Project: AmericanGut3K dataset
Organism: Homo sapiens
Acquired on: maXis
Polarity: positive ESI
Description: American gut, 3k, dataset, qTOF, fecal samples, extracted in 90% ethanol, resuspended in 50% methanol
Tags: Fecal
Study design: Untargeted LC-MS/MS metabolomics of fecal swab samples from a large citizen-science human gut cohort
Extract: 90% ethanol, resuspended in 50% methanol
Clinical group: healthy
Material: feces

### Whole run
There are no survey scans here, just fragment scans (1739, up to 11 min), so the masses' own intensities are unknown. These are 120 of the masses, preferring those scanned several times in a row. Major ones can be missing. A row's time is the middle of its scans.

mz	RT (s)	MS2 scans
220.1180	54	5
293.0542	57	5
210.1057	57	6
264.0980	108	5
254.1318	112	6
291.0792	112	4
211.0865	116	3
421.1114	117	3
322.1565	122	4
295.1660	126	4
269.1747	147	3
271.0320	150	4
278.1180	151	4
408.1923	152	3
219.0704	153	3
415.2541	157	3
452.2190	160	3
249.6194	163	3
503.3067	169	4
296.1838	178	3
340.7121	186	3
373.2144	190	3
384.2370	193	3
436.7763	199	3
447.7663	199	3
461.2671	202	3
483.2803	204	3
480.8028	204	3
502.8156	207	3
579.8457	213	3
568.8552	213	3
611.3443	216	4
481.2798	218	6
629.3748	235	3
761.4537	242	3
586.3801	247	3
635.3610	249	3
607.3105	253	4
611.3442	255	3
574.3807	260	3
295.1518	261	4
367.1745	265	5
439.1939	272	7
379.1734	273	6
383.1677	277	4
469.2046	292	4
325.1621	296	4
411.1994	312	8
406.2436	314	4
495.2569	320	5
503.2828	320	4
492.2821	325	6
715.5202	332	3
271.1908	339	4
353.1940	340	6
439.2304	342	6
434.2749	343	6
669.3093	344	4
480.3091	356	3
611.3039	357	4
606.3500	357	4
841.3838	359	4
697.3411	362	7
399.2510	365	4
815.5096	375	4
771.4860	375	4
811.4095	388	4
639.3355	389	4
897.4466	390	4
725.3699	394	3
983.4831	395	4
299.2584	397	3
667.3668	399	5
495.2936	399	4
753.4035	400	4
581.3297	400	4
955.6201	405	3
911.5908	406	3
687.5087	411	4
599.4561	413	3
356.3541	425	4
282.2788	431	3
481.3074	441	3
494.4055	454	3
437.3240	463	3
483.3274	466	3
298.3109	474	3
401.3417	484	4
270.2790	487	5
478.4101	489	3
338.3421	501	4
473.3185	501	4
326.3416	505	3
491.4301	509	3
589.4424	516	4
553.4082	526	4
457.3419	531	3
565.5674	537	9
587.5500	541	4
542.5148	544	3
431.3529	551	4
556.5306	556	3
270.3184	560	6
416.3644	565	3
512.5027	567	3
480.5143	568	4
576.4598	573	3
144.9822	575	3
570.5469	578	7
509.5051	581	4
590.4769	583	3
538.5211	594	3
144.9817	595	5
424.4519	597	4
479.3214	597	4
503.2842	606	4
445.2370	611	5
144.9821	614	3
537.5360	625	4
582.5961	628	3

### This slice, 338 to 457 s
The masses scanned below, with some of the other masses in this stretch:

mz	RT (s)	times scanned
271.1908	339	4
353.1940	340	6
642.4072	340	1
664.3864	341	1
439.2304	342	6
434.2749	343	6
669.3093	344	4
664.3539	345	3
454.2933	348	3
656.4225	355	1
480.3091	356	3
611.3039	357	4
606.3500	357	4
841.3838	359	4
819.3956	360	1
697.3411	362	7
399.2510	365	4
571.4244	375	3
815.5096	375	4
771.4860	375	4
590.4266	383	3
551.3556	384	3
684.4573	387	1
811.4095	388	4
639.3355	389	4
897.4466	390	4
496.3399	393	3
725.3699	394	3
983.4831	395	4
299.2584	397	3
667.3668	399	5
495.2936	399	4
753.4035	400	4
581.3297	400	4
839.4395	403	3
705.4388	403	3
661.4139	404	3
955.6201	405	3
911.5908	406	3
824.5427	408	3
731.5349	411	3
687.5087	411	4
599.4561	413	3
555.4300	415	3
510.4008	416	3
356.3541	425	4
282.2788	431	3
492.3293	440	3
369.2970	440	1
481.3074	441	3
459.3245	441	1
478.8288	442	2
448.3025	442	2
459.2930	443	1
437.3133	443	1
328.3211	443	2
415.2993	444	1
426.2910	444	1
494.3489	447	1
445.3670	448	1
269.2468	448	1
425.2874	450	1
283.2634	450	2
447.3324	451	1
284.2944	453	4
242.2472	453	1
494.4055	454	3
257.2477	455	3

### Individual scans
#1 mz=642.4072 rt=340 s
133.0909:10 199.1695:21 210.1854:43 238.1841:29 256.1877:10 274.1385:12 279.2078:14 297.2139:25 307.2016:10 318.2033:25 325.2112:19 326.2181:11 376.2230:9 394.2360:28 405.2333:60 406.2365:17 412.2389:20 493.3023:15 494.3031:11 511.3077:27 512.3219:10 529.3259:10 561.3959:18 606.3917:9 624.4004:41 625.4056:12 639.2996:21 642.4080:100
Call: Best ion formula, uncertain: C31H56N5O9+. (p = 0.87).
Possible structures for C31H55N5O9 [M+H]+ (probability):
- Stephensiolide D, CCCCCCCCCC(=O)NC1C(=O)NC(CO)C(=O)NC(CO)C(=O)NC(C(C)C)C(=O)NC(C(C)CC)C(=O)OC1C: 0.44
- CCCCCCC1OC(=O)CN=C(O)C(C(C)O)N=C(O)C(CO)N=C(O)C(C(C)C)N=C(O)C(CC(C)C)N(C)C(=O)C1C: 0.13
- something else: 0.43
Peak assignments:
- m/z 199.1695 C12H23O2+
- m/z 210.1854 C13H24NO+
- m/z 274.1385 C11H20N3O5+
- m/z 279.2078 C16H27N2O2+
- m/z 297.2139 C11H29N4O5+
- m/z 307.2016 C17H27N2O3+
- m/z 325.2112 C17H29N2O4+
- m/z 376.2230 C20H30N3O4+
- m/z 394.2360 C22H34O6+•
- m/z 405.2333 C17H33N4O7+
- m/z 412.2389 C15H34N5O8+
- m/z 529.3259 C30H45N2O6+
- m/z 642.4080 C31H56N5O9+ precursor

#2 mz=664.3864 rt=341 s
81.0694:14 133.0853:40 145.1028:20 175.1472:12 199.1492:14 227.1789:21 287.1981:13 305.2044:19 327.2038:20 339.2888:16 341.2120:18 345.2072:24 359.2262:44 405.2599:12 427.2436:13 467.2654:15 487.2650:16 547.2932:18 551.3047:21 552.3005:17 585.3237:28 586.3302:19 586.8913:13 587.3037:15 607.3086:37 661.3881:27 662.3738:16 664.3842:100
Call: Best ion formula, uncertain: C31H55N5NaO9+. Another ion of the same compound would help confirm this. (p = 0.81).
Peak assignments:
- m/z 81.0694 C6H9+
- m/z 175.1472 C13H19+
- m/z 227.1789 C17H23+
- m/z 339.2888 C21H39O3+
- m/z 341.2120 C22H29O3+
- m/z 547.2932 C25H42N5NaO7+•
- m/z 664.3842 C31H55N5NaO9+ precursor

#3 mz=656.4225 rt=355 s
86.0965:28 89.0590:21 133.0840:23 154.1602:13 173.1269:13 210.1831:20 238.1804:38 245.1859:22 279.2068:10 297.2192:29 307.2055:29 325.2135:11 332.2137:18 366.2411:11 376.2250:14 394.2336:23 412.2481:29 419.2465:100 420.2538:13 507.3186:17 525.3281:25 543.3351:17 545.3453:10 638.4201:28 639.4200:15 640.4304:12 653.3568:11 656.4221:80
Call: Best ion formula, uncertain: C32H58N5O9+. (p = 0.58). Likely class: Peptidomimetics.
Possible structures for C32H57N5O9 [M+H]+ (probability):
- Globomycin, CCCCCCC1OC(=O)CN=C(O)C(C(C)O)N=C(O)C(CO)N=C(O)C(C(C)CC)N=C(O)C(CC(C)C)N(C)C(=O)C1C: 0.37
- Stephensiolide G, CCCCCCCCCCCC(=O)NC1C(=O)NC(CO)C(=O)NC(CO)C(=O)NC(C(C)C)C(=O)NC(C(C)C)C(=O)OC1C: 0.03
- something else: 0.60
Peak assignments:
- m/z 86.0965 C5H12N+
- m/z 238.1804 C14H24NO2+
- m/z 245.1859 C12H25N2O3+
- m/z 279.2068 C16H27N2O2+
- m/z 307.2055 C22H27O+
- m/z 332.2137 C24H28O+•
- m/z 366.2411 C21H34O5+•
- m/z 376.2250 C22H32O5+•
- m/z 394.2336 C20H32N3O5+
- m/z 419.2465 C18H35N4O7+
- m/z 543.3351 C26H47N4O8+
- m/z 639.4200 C32H57N5O8+•
- m/z 656.4221 C32H58N5O9+ precursor

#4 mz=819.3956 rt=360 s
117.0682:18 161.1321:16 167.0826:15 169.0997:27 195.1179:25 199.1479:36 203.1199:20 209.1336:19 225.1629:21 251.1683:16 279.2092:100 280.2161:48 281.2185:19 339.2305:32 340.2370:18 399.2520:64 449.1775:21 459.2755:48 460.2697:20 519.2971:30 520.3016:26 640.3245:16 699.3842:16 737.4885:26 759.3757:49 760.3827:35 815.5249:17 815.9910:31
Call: Best ion formula, uncertain: C39H63O18+. This scan alone may not settle the call. (p = 0.74).
Peak assignments:
- m/z 161.1321 C12H17+
- m/z 199.1479 C15H19+
- m/z 225.1629 C17H21+
- m/z 279.2092 C21H27+
- m/z 339.2305 C23H31O2+
- m/z 340.2370 C23H32O2+•
- m/z 399.2520 C25H35O4+
- m/z 449.1775 C23H29O9+
- m/z 459.2755 C27H39O6+
- m/z 520.3016 C29H44O8+•
- m/z 759.3757 C37H59O16+ (loss of C2H4O2)
- m/z 760.3827 C37H60O16+•

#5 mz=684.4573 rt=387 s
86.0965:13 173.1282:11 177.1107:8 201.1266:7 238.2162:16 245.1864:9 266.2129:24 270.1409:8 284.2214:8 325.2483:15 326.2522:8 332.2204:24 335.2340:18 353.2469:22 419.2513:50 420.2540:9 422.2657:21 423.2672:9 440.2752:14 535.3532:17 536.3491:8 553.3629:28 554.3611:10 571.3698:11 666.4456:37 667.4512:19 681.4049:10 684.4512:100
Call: Losses from the precursor: H2O to 666.4456. Fragments with one fitting formula: 86.0965 C5H12N+. Commonly read as 86.0965 (leucine or isoleucine immonium), though other structures fit.

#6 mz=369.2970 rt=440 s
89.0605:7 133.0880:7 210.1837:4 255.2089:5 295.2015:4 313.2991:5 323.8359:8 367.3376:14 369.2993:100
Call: Best ion formula, uncertain: C22H41O4+. This scan alone may not settle the call.

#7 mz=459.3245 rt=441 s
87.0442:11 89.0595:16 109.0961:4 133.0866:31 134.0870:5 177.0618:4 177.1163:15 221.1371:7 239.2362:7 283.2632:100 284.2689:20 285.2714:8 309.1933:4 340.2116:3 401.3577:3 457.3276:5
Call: Best ion formula, uncertain: C27H43N2O4+. This scan alone may not settle the call. (p = 0.60).
Peak assignments:
- m/z 87.0442 C4H7O2+
- m/z 239.2362 C16H31O+
- m/z 283.2632 C18H35O2+

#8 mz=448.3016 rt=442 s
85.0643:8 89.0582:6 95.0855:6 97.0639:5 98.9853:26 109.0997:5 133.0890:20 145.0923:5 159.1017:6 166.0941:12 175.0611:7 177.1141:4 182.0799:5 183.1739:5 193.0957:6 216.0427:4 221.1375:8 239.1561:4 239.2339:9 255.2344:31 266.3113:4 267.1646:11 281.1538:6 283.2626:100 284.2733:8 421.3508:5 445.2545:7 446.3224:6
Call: Fragments with one fitting formula: 159.1017 C8H15O3+, 95.0855 C7H11+.

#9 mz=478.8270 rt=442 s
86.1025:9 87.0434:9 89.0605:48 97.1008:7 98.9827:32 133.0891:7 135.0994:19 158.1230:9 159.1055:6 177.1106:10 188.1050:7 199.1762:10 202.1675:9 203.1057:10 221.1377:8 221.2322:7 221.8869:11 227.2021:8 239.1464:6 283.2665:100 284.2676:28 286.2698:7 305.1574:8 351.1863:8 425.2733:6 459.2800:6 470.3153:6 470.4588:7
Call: Fragments with one fitting formula: 97.1008 C7H13+, 89.0605 C4H9O2+, 87.0434 C4H7O2+. Commonly read as 89.0605 (polyethylene glycol unit), though other structures fit.

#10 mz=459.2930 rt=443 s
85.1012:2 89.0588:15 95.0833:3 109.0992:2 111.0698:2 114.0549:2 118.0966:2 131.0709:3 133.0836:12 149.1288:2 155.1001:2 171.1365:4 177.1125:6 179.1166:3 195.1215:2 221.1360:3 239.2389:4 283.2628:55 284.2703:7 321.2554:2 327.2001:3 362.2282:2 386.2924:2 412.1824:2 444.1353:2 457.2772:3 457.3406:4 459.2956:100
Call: Best ion formula, uncertain: C24H43O8+. This scan alone may not settle the call. (p = 0.76).
Peak assignments:
- m/z 89.0588 C4H9O2+
- m/z 131.0709 C6H11O3+
- m/z 171.1365 C10H19O2+
- m/z 177.1125 C8H17O4+
- m/z 195.1215 C8H19O5+
- m/z 283.2628 C18H35O2+
- m/z 327.2001 C14H31O8+
- m/z 459.2956 C24H43O8+ precursor

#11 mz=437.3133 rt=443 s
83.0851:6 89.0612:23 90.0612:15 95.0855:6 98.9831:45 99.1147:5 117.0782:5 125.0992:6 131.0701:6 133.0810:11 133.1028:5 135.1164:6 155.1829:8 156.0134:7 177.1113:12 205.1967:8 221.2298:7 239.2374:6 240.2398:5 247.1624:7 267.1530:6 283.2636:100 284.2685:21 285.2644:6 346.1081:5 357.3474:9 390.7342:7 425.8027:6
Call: Fragments with one fitting formula: 135.1164 C10H15+, 95.0855 C7H11+, 83.0851 C6H11+.

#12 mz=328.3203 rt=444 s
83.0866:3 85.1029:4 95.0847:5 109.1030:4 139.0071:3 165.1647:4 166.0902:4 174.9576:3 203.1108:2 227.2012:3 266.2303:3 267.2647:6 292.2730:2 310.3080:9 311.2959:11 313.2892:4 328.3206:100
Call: Best ion formula, uncertain: C20H42NO2+. This scan alone may not settle the call.

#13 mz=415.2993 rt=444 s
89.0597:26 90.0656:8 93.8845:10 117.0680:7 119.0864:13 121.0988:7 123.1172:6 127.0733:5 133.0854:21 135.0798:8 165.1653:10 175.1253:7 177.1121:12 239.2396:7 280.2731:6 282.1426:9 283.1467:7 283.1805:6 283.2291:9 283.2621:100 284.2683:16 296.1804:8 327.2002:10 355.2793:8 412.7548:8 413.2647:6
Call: Fragments with one fitting formula: 123.1172 C9H15+, 89.0597 C4H9O2+. Commonly read as 89.0597 (polyethylene glycol unit), though other structures fit.

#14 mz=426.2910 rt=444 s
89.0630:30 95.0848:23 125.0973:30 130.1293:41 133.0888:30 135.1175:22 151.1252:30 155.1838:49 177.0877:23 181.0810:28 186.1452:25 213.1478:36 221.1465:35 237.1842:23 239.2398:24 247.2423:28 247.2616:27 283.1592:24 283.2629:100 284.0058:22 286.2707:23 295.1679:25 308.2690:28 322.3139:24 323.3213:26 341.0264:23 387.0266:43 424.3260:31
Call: Fragments with one fitting formula: 135.1175 C10H15+, 95.0848 C7H11+.

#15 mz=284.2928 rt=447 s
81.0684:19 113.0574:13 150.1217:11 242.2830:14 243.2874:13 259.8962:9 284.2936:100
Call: Best ion formula, uncertain: C18H38NO+. This scan alone may not settle the call.

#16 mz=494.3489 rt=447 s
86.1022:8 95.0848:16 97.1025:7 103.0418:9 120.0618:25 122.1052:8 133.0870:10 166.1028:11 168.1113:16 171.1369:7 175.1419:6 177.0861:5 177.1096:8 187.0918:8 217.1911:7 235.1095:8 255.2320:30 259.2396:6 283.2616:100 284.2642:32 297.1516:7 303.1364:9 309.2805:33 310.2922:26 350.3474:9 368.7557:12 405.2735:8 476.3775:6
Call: Best ion formula, uncertain: C28H48NO6+. This scan alone may not settle the call.

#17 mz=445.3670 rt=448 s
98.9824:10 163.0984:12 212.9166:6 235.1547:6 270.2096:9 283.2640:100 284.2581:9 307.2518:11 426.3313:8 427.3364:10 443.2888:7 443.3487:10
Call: Composition C29H49O3+; not identified further. This scan alone may not settle the call. (p = 0.92).
Peak assignments:
- m/z 283.2640 C18H35O2+

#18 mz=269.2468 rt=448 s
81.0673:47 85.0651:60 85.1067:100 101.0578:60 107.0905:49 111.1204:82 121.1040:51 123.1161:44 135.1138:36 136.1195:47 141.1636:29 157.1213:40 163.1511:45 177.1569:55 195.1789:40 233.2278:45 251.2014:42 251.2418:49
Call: Composition C17H33O2+; not identified further. This scan alone may not settle the call. Some main peaks are unassigned, so the spectrum may be mixed.

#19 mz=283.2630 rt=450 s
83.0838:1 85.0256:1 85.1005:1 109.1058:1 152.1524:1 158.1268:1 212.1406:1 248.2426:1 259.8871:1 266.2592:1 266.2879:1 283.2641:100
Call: Ion C18H35O2+, likely [M+H]+ of C18H34O2; structure open.

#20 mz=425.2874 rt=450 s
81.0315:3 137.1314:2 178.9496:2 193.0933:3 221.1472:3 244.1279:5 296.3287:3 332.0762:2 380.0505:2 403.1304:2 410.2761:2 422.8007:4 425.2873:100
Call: Best ion formula, uncertain: C22H42NaO6+. This scan alone may not settle the call.

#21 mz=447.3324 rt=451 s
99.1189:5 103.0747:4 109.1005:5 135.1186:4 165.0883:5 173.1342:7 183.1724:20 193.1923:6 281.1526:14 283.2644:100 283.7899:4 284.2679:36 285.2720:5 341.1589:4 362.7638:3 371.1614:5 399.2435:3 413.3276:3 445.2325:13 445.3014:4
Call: Best ion formula, uncertain: C24H47O7+. This scan alone may not settle the call. (p = 0.80).
Possible structures for C24H46O7 [M+H]+ (probability):
- 2-[2-[2-(2-hexadecanoyloxyethoxy)ethoxy]ethoxy]acetic acid, CCCCCCCCCCCCCCCC(=O)OCCOCCOCCOCC(=O)O: 0.15
- CCCCCCC(O)CCCCCCCCCCC(=O)OC(CO)C1OCC(O)C1O: 0.03
- CCCCCCCCCCCCCCCC(=O)OCCOCC(O)C1OCC(O)C1O: 0.03
- something else: 0.79
Peak assignments:
- m/z 109.1005 C8H13+
- m/z 283.2644 C18H35O2+

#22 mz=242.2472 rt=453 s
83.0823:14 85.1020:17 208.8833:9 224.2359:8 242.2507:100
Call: Ion C15H32NO+, likely [M+H]+ of C15H31NO; structure open. (p = 0.81).
Possible structures for C15H31NO [M+H]+ (probability):
- octapinol, CCCC(CCC)CC1CCN(CCO)CC1: 0.28
- CCCCCCCCCC1CC(O)CC(C)N1: 0.07
- 6-Acetamidotridecane, CCCCCCCC(CCCCC)NC(C)=O: 0.05
- (5-decylpyrrolidin-2-yl)methanol, CCCCCCCCCCC1CCC(CO)N1: 0.03
- something else: 0.57
Peak assignments:
- m/z 85.1020 C6H13+
- m/z 224.2359 C15H30N+ (loss of H2O)

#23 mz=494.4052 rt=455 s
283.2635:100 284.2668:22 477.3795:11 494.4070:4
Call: Composition C26H56NO7+; not identified further. Some main peaks are unassigned, so the spectrum may be mixed.

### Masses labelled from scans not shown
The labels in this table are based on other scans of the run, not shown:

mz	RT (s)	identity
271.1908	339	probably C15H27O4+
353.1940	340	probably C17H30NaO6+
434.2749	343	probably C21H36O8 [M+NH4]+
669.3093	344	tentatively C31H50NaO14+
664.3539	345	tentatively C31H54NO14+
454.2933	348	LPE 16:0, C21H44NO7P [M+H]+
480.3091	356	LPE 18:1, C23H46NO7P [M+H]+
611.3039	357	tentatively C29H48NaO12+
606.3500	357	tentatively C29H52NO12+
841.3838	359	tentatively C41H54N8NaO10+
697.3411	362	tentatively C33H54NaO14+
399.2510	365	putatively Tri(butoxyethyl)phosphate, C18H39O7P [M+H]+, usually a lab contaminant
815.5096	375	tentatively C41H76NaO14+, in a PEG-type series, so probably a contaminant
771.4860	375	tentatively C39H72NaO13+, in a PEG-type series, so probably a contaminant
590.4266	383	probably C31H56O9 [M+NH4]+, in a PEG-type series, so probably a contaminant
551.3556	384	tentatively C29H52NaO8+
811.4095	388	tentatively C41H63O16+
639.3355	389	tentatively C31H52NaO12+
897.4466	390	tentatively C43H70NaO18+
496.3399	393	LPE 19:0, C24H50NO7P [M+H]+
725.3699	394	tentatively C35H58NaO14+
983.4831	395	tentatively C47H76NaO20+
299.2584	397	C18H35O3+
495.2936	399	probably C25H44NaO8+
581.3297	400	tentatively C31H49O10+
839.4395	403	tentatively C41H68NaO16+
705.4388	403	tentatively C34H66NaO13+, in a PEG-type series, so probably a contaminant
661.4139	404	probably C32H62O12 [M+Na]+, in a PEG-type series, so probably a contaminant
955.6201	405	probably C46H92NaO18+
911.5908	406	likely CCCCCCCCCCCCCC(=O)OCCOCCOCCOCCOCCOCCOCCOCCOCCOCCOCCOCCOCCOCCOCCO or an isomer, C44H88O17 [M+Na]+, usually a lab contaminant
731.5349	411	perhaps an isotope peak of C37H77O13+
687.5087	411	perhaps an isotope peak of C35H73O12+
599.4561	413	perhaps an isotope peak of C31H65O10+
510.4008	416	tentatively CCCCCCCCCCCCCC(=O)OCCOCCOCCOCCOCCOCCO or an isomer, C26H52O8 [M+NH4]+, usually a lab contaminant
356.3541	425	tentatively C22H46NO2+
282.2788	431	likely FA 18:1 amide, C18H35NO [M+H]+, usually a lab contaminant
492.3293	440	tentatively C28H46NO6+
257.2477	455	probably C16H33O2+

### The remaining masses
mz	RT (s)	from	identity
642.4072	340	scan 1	tentatively C31H56N5O9+
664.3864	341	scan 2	tentatively C31H55N5NaO9+
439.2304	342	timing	probably [M+Na]+ of the molecule that gives 434.2749 (C21H36O8)
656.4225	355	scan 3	tentatively C32H58N5O9+
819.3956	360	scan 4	tentatively C39H63O18+
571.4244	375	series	likely an ethoxylated polymer, one of a series 44.026 Da apart in neutral mass
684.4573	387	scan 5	unlabelled
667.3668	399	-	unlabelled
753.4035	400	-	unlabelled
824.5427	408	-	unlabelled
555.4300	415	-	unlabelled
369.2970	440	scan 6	tentatively C22H41O4+
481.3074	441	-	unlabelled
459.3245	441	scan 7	tentatively C27H43N2O4+
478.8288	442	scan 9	unlabelled
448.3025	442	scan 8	unlabelled
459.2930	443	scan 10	tentatively C24H43O8+
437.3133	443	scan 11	unlabelled
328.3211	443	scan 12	tentatively C20H42NO2+
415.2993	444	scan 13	unlabelled
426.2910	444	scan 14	unlabelled
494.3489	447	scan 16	tentatively C28H48NO6+
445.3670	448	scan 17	probably C29H49O3+
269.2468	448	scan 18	probably C17H33O2+ (the spectrum may be mixed)
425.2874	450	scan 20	tentatively C22H42NaO6+
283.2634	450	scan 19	probably C18H34O2 [M+H]+
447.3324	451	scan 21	tentatively C24H47O7+
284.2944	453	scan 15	tentatively C18H38NO+
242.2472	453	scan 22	probably C15H31NO [M+H]+
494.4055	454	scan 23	probably C26H56NO7+ (the spectrum may be mixed)

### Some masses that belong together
- At 343 s, 2 masses probably come from one molecule, C21H36O8: 434.2749 [M+NH4]+ and 439.2304 [M+Na]+.